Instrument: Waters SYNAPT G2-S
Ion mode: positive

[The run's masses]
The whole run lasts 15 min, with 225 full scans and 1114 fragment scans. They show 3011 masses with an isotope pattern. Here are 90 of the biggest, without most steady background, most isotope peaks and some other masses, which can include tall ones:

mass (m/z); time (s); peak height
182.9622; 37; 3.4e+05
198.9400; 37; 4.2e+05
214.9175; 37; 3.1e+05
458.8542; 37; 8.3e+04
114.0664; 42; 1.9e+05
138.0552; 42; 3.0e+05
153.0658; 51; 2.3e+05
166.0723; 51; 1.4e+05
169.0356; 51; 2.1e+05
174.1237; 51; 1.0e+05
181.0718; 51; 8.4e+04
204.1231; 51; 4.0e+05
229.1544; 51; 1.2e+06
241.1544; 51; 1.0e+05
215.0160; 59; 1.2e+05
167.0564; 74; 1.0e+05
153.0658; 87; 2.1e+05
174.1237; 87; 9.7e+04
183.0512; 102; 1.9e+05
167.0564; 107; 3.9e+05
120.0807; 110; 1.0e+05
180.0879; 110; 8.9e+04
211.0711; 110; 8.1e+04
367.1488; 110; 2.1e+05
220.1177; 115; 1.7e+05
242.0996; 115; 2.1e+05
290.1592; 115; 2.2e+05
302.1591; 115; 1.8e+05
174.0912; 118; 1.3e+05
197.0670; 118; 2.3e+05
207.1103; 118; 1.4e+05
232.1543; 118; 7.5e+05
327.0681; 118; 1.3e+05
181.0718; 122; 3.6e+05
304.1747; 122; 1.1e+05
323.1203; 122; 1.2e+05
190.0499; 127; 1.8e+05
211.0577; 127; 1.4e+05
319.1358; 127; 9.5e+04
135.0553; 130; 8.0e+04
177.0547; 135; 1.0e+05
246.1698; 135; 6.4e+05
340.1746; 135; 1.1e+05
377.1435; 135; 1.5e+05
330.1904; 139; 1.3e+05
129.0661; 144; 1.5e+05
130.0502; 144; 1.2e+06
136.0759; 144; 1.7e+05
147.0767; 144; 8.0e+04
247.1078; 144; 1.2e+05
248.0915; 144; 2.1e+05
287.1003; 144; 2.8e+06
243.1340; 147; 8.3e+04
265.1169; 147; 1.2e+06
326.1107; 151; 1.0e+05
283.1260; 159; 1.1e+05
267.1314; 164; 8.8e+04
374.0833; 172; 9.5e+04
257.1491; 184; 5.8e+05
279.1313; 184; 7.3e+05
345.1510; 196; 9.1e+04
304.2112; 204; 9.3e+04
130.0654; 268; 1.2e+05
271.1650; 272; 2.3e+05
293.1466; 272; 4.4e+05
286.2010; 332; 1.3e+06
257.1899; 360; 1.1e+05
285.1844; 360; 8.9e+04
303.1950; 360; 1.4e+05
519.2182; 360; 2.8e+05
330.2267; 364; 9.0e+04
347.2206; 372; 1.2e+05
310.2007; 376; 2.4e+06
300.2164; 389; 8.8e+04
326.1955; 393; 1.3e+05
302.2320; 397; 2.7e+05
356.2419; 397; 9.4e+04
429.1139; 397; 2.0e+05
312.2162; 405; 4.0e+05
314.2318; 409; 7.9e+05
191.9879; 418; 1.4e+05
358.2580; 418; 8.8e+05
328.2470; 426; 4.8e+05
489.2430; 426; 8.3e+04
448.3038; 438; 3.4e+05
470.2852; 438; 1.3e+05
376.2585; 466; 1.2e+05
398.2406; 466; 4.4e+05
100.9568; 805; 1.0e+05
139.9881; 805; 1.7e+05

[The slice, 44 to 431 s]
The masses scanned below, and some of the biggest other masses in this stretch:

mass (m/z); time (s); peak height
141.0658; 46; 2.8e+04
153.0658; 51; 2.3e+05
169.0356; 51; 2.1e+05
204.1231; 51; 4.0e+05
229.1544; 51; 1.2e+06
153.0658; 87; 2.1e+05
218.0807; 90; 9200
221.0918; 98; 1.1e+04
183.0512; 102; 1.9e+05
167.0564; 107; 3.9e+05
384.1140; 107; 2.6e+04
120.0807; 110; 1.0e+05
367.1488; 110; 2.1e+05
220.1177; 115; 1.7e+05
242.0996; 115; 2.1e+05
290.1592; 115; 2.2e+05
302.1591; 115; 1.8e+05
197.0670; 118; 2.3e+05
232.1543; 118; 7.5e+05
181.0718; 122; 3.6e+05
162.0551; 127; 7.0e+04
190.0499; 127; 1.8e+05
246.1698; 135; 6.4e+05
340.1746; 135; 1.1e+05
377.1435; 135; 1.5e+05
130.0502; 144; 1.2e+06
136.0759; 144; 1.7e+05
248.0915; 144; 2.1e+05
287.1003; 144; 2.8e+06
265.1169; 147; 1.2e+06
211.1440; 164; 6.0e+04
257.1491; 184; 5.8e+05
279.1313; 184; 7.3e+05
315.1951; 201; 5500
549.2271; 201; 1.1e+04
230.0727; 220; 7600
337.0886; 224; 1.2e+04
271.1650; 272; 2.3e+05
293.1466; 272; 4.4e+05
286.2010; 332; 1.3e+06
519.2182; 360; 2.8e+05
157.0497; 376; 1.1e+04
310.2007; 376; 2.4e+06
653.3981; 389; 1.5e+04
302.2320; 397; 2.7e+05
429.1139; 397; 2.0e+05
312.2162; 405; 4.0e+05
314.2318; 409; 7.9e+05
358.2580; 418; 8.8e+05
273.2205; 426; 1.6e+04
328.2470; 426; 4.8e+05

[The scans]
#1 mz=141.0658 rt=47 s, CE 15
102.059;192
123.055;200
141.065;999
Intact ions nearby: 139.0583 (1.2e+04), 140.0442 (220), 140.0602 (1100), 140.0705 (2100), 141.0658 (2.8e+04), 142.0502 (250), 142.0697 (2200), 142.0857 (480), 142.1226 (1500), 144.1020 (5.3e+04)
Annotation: The ion is C6H9N2O2+.
Peak formulas, by exact mass:
- 123.055 = C6H7N2O+ loss of H2O
- 141.065 = precursor

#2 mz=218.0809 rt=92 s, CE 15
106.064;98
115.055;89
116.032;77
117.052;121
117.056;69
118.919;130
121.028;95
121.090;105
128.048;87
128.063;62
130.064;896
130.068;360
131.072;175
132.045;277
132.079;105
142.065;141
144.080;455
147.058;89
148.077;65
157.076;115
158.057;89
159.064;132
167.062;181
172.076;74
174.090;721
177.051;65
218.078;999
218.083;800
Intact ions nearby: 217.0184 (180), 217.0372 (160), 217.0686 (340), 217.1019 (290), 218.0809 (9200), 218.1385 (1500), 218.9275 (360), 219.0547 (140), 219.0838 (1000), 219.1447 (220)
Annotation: The ion is C12H12NO3+.
Peak formulas, by exact mass:
- 106.064 = C7H8N+
- 115.055 = C9H7+
- 121.028 = C7H5O2+ loss of C5H7NO
- 128.048 = C9H6N+ loss of C3H6O3
- 130.064 = C9H8N+ loss of C3H4O3
- 132.045 = C8H6NO+ loss of C4H6O2
- 142.065 = C10H8N+ loss of C2H4O3
- 144.080 = C10H10N+ loss of C2H2O3
- 172.076 = C11H10NO+ loss of CH2O2
- 174.090 = C11H12NO+ loss of CO2
- 218.083 = precursor

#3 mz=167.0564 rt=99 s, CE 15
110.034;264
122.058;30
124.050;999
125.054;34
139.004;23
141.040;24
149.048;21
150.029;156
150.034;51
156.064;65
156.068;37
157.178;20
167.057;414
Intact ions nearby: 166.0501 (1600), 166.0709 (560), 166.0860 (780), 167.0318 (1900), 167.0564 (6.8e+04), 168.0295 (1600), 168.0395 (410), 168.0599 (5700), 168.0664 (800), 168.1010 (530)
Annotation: Ion C6H7N4O2+, likely [M+H]+ of C6H6N4O2; structure open.
Chance of each structure for C6H6N4O2 [M+H]+:
- 7-methylxanthine, Cn1cnc2nc(O)nc(O)c21, p=0.12
- Cn1c(O)nc(O)c2ncnc1-2 (in silico), p=0.05
- something else, p=0.83
Peak formulas, by exact mass:
- 110.034 = C4H4N3O+ loss of C2H3NO
- 124.050 = C5H6N3O+ loss of HNCO
- 150.029 = C6H4N3O2+ loss of NH3
- 167.057 = precursor

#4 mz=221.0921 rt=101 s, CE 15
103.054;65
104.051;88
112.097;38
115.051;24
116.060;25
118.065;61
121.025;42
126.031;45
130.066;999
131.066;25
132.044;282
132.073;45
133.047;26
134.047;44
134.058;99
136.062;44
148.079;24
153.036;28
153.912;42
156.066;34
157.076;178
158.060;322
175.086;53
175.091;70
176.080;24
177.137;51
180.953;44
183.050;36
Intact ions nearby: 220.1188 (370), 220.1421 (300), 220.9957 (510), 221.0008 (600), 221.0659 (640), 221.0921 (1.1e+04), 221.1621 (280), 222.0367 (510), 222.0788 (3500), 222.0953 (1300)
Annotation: Ion C11H13N2O3+, likely [M+H]+ of C11H12N2O3; structure open.
Chance of each structure for C11H12N2O3 [M+H]+:
- Oxindolylalanine, NC(CC1C(=O)Nc2ccccc21)C(=O)O, p=0.39
- 2-amino-3-(3-hydroxyindol-3-yl)propanoic acid, NC(CC1(O)C=Nc2ccccc21)C(=O)O, p=0.05
- 2-(3-amino-2-oxo-3,4-dihydro-1H-quinolin-4-yl)acetic acid, NC1C(=O)Nc2ccccc2C1CC(=O)O, p=0.04
- NC1CC2(O)C(O)c3ccccc3N2C1=O (in silico), p=0.03
- something else, p=0.49
Peak formulas, by exact mass:
- 103.054 = C8H7+
- 104.051 = C7H6N+
- 118.065 = C8H8N+
- 130.066 = C9H8N+ loss of C2H5NO3
- 132.044 = C8H6NO+ loss of C3H7NO2
- 157.076 = C10H9N2+ loss of CH2O2 + H2O
- 158.060 = C10H8NO+ loss of CH5NO2
- 175.086 = C10H11N2O+ loss of CH2O2

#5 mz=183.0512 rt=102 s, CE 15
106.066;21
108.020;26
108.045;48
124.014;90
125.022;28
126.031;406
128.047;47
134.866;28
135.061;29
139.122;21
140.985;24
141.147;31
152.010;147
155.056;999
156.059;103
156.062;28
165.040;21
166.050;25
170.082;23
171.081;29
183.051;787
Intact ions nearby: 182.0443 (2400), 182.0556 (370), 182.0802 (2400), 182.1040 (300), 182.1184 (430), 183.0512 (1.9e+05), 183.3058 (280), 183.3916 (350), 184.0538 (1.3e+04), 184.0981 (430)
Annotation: Ion C6H7N4O3+, likely [M+H]+ of C6H6N4O3; structure open. Class: Imidazopyrimidines.
Chance of each structure for C6H6N4O3 [M+H]+:
- 1-methyluric acid, Cn1c(=O)[nH]c2[nH]c(=O)[nH]c2c1=O, p=0.36
- 3-methyl-4,9-dihydropurine-2,6,8-trione, CN1C(=O)NC(=O)C2=NC(=O)NC21, p=0.28
- CN1C(=O)NC(=N)C(=NC=O)C1=O, p=0.17
- 2-methoxy-7,9-dihydro-1H-purine-6,8-dione, COc1nc2[nH]c(=O)[nH]c2c(=O)[nH]1, p=0.08
- something else, p=0.11
Peak formulas, by exact mass:
- 124.014 = C4H2N3O2+ loss of C2H5NO
- 128.047 = C4H6N3O2+ loss of C2HNO
- 155.056 = C5H7N4O2+ loss of CO
- 183.051 = precursor

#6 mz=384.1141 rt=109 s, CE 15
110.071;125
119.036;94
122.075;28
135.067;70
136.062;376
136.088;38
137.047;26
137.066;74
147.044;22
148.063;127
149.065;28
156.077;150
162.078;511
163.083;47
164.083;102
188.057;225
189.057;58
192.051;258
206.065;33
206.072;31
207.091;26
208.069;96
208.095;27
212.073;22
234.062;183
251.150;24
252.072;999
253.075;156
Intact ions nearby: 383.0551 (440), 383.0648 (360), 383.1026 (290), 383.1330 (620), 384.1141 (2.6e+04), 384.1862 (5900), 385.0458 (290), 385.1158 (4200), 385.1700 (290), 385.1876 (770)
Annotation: C14H17N5O8, [M+H]+: S-N6-succinyladenosine or an isomer (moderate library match). OC(=O)CC(Nc1ncnc2c1ncn2C1OC(CO)C(O)C1O)C(=O)O. (Nucleosides, nucleotides, and analogues / Purine nucleosides).
Peak formulas, by exact mass:
- 119.036 = C5H3N4+
- 135.067 = C6H7N4+
- 148.063 = C6H6N5+
- 162.078 = C7H8N5+
- 206.072 = C13H8N3+

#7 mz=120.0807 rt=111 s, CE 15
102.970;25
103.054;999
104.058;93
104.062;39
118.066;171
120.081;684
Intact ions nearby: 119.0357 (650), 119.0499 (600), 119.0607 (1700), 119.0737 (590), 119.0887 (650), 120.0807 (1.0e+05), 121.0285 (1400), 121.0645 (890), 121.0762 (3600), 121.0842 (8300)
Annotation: The ion is C8H10N+.
Peak formulas, by exact mass:
- 103.054 = C8H7+ loss of NH3
- 120.081 = precursor

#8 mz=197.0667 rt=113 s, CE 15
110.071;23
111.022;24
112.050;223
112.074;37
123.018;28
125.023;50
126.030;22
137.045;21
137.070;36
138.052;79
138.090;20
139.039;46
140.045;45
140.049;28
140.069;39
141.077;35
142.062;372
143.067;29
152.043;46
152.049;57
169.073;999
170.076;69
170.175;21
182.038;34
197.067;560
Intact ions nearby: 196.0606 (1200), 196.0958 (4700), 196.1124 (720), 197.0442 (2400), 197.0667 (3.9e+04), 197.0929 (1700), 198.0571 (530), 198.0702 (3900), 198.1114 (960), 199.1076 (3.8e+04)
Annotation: Ion C7H9N4O3+, likely [M+H]+ of C7H8N4O3; structure open. Class: Imidazopyrimidines.
Chance of each structure for C7H8N4O3 [M+H]+:
- 1,3-dimethyluric acid, Cn1c(=O)c2[nH]c(=O)[nH]c2n(C)c1=O, p=0.24
- 1,9-dimethyluric acid, Cn1c(=O)[nH]c2c([nH]c(=O)n2C)c1=O, p=0.06
- 6,8-dihydroxy-3,7-dimethylpurin-2-one, Cn1c(=O)[nH]c(=O)c2c1[nH]c(=O)n2C, p=0.06
- Cn1c(=O)[nH]c(=O)c2[nH]c(=O)n(C)c21, p=0.05
- 1,7-dimethyluric acid, Cn1c(=O)[nH]c2[nH]c(=O)n(C)c2c1=O, p=0.04
- something else, p=0.55
Peak formulas, by exact mass:
- 112.050 = C4H6N3O+ loss of C3H3NO2
- 140.045 = C5H6N3O2+ loss of C2H3NO
- 142.062 = C5H8N3O2+ loss of C2HNO
- 169.073 = C6H9N4O2+ loss of CO
- 197.067 = precursor

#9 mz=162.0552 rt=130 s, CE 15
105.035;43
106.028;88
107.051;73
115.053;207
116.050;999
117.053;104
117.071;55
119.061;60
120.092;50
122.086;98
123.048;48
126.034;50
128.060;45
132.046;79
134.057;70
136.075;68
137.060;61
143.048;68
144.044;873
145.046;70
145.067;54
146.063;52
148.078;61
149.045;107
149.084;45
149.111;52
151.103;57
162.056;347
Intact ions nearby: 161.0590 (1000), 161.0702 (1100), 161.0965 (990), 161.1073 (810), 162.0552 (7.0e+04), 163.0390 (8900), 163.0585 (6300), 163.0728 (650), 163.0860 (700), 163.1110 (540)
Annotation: The ion is C9H8NO2+. May be an in-source fragment.
Peak formulas, by exact mass:
- 105.035 = C7H5O+ loss of C2H3NO
- 106.028 = C6H4NO+ loss of C3H4O
- 116.050 = C8H6N+ loss of CH2O2
- 144.044 = C9H6NO+ loss of H2O
- 162.056 = precursor

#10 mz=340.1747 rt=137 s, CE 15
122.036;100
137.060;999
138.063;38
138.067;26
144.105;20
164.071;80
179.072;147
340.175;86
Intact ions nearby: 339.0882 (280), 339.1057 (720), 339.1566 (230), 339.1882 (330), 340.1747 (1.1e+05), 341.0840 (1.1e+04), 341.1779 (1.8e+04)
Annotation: The ion is C17H26NO6+.
Peak formulas, by exact mass:
- 137.060 = C8H9O2+
- 164.071 = C9H10NO2+
- 179.072 = C10H11O3+
- 340.175 = precursor

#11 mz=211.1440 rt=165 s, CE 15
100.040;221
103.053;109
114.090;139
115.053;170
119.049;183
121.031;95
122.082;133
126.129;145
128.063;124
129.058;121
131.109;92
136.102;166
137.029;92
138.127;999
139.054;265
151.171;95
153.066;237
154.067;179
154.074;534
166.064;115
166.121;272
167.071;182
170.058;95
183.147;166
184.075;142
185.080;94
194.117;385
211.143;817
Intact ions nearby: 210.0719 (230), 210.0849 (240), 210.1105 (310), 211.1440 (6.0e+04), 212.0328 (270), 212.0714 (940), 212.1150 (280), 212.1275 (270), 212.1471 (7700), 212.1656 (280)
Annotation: The ion is C11H19N2O2+.
Chance of each structure for C11H18N2O2 [M+H]+:
- Cyclo(proline-leucine), CC(C)CC1NC(=O)C2CCCN2C1=O, p=0.25
- something else, p=0.75
Peak formulas, by exact mass:
- 100.040 = C4H6NO2+
- 119.049 = C8H7O+
- 138.127 = C9H16N+ loss of C2H3NO2
- 153.066 = C7H9N2O2+ loss of C4H10
- 194.117 = C11H16NO2+ loss of NH3
- 211.143 = precursor

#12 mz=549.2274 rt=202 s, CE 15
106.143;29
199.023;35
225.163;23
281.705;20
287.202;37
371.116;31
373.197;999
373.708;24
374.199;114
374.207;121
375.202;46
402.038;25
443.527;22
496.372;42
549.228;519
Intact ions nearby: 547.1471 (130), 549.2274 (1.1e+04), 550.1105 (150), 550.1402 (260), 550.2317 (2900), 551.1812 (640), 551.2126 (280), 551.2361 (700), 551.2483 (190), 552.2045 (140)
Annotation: Ion C26H38NaO11+, likely [M+Na]+ of C26H38O11; structure open.
Chance of each structure for C26H38O11 [M+Na]+:
- CC12CCC(OC3OC(C(=O)O)C(O)C(O)C3O)CC1CCC1C2C(=O)CC2(C)C1CCC2(O)C(=O)O, p=0.48
- CC12CC(=O)C(OC3OC(C(=O)O)C(O)C(O)C3O)CC1CCC1C2CCC2(C)C1CCC2(O)C(=O)O, p=0.07
- something else, p=0.45
Peak formulas, by exact mass:
- 373.197 = C20H30NaO5+
- 549.228 = precursor

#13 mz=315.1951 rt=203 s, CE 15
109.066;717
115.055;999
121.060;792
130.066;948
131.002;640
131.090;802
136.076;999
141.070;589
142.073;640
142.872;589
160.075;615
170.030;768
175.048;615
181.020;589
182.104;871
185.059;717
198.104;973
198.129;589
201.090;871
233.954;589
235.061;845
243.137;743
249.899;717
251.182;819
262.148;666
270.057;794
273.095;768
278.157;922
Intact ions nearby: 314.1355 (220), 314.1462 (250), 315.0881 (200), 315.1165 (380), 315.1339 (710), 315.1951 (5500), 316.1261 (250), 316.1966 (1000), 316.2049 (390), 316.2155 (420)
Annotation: Ion formula probably C20H27O3+. Much of the strong signal is not assigned to this ion.

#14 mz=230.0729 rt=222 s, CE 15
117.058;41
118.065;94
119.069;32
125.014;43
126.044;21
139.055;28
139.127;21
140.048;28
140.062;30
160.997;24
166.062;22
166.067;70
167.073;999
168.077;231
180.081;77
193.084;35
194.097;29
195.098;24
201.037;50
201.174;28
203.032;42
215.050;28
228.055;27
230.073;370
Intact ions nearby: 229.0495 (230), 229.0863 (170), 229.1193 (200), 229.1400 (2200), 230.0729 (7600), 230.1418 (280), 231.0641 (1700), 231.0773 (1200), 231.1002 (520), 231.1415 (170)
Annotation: The ion is C14H13ClN+.
Chance of each structure for C14H14ClNO [M+H-H2O]+:
- 3-(4-chlorophenyl)-3-pyridin-2-ylpropan-1-ol, OCCC(c1ccc(Cl)cc1)c1ccccn1, p=0.19
- something else, p=0.81
Peak formulas, by exact mass:
- 118.065 = C8H8N+
- 125.014 = C7H6Cl+
- 166.067 = C12H8N+ loss of C2H5Cl
- 180.081 = C13H10N+ loss of CH3Cl
- 230.073 = precursor

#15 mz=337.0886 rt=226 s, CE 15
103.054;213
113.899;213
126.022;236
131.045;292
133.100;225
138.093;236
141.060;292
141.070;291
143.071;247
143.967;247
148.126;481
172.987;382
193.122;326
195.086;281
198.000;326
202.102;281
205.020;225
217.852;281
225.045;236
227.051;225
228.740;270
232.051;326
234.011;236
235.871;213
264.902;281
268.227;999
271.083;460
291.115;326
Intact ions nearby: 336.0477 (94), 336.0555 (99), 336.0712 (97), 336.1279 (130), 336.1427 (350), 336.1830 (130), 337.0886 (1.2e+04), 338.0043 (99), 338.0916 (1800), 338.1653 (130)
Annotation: By mass alone: 141.070 C11H9+, 138.093 C8H12NO+, 103.054 C8H7+.

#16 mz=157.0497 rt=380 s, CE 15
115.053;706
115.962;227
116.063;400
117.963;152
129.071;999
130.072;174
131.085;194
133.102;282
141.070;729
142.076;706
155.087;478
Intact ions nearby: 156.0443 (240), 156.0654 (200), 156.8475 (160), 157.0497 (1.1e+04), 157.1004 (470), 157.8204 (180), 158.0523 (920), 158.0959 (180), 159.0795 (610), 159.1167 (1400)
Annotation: Ion formula probably C7H9O4+. May be an in-source fragment. Much of the strong signal is not assigned to this ion.

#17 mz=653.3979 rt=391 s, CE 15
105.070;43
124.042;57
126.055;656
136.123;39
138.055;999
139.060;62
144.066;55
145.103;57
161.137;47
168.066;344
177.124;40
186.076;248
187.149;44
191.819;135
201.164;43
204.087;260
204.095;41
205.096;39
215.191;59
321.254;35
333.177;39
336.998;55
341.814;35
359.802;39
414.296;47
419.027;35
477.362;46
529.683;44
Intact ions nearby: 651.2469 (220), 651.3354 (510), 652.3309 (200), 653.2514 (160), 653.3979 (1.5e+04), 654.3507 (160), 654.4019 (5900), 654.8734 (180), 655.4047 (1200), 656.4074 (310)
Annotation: Ion C34H57N2O10+, likely [M+H]+ of C34H56N2O10; structure open. Class: Steroids and steroid derivatives.
Peak formulas, by exact mass:
- 105.070 = C8H9+
- 126.055 = C6H8NO2+
- 138.055 = C7H8NO2+
- 144.066 = C6H10NO3+
- 168.066 = C8H10NO3+
- 186.076 = C8H12NO4+
- 187.149 = C14H19+
- 201.164 = C15H21+
- 204.087 = C8H14NO5+

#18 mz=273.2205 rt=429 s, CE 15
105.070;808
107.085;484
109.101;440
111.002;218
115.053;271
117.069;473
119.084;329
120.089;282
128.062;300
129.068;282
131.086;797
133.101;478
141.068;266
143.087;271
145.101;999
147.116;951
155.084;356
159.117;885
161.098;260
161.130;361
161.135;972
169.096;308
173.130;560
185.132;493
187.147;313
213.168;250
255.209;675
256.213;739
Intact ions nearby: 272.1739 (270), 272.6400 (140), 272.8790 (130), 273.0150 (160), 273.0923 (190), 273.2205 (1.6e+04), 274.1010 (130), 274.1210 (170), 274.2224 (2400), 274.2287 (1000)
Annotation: The ion is C19H29O+.
Peak formulas, by exact mass:
- 105.070 = C8H9+
- 107.085 = C8H11+
- 109.101 = C8H13+
- 117.069 = C9H9+
- 131.086 = C10H11+
- 133.101 = C10H13+
- 145.101 = C11H13+
- 147.116 = C11H15+
- 159.117 = C12H15+
- 161.098 = C11H13O+
- 185.132 = C14H17+ loss of C5H12O
- 187.147 = C14H19+ loss of C5H10O
- 255.209 = C19H27+ loss of H2O

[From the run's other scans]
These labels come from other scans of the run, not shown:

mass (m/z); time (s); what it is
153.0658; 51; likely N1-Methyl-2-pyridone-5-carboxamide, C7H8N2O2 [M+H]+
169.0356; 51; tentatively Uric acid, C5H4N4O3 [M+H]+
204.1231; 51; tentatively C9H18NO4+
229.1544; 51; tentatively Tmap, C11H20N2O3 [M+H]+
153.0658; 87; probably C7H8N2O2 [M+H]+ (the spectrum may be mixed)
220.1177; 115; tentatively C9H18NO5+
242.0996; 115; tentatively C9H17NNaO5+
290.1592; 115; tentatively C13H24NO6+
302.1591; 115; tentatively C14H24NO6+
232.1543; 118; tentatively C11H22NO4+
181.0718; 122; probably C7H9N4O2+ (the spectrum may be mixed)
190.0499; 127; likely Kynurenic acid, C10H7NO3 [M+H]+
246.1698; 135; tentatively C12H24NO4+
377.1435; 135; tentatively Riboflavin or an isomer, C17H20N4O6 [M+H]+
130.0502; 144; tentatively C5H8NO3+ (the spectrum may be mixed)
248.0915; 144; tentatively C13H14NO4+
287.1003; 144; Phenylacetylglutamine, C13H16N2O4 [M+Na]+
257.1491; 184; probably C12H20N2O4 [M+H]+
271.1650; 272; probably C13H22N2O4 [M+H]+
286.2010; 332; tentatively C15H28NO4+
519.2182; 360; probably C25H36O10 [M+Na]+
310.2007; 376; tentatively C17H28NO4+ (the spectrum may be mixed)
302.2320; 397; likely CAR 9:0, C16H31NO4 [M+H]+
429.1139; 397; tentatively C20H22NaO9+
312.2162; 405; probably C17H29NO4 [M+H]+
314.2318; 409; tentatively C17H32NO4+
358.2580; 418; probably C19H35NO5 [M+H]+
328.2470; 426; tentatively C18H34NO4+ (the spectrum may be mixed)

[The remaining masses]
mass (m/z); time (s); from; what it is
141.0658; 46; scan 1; C6H9N2O2+
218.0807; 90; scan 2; C12H12NO3+
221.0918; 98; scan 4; probably C11H12N2O3 [M+H]+
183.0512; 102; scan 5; probably C6H6N4O3 [M+H]+
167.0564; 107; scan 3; probably C6H6N4O2 [M+H]+
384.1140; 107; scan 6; tentatively S-N6-succinyladenosine or an isomer, C14H17N5O8 [M+H]+
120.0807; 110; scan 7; C8H10N+
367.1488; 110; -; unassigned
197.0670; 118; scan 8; probably C7H8N4O3 [M+H]+
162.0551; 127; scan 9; C9H8NO2+
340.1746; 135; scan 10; C17H26NO6+
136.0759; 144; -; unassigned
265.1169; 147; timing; probably [M+H]+ of the molecule that gives 287.1003 (Phenylacetylglutamine)
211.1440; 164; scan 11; C11H19N2O2+
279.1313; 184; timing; probably [M+Na]+ of the molecule that gives 257.1491 (C12H20N2O4)
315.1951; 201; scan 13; tentatively C20H27O3+ (the spectrum may be mixed)
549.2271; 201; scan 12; probably C26H38O11 [M+Na]+
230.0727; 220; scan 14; C14H13ClN+
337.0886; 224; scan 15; unassigned
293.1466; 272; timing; probably [M+Na]+ of the molecule that gives 271.1650 (C13H22N2O4)
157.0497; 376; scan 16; tentatively C7H9O4+ (the spectrum may be mixed)
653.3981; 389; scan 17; probably C34H56N2O10 [M+H]+
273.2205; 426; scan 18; C19H29O+

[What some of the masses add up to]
- At 144 s, 2 masses probably come from one molecule, Phenylacetylglutamine (C13H16N2O4): 287.1003 [M+Na]+ and 265.1169 [M+H]+.
- At 184 s, 2 masses probably come from one molecule, C12H20N2O4: 257.1491 [M+H]+ and 279.1313 [M+Na]+.
- At 272 s, 2 masses probably come from one molecule, C13H22N2O4: 271.1650 [M+H]+ and 293.1466 [M+Na]+.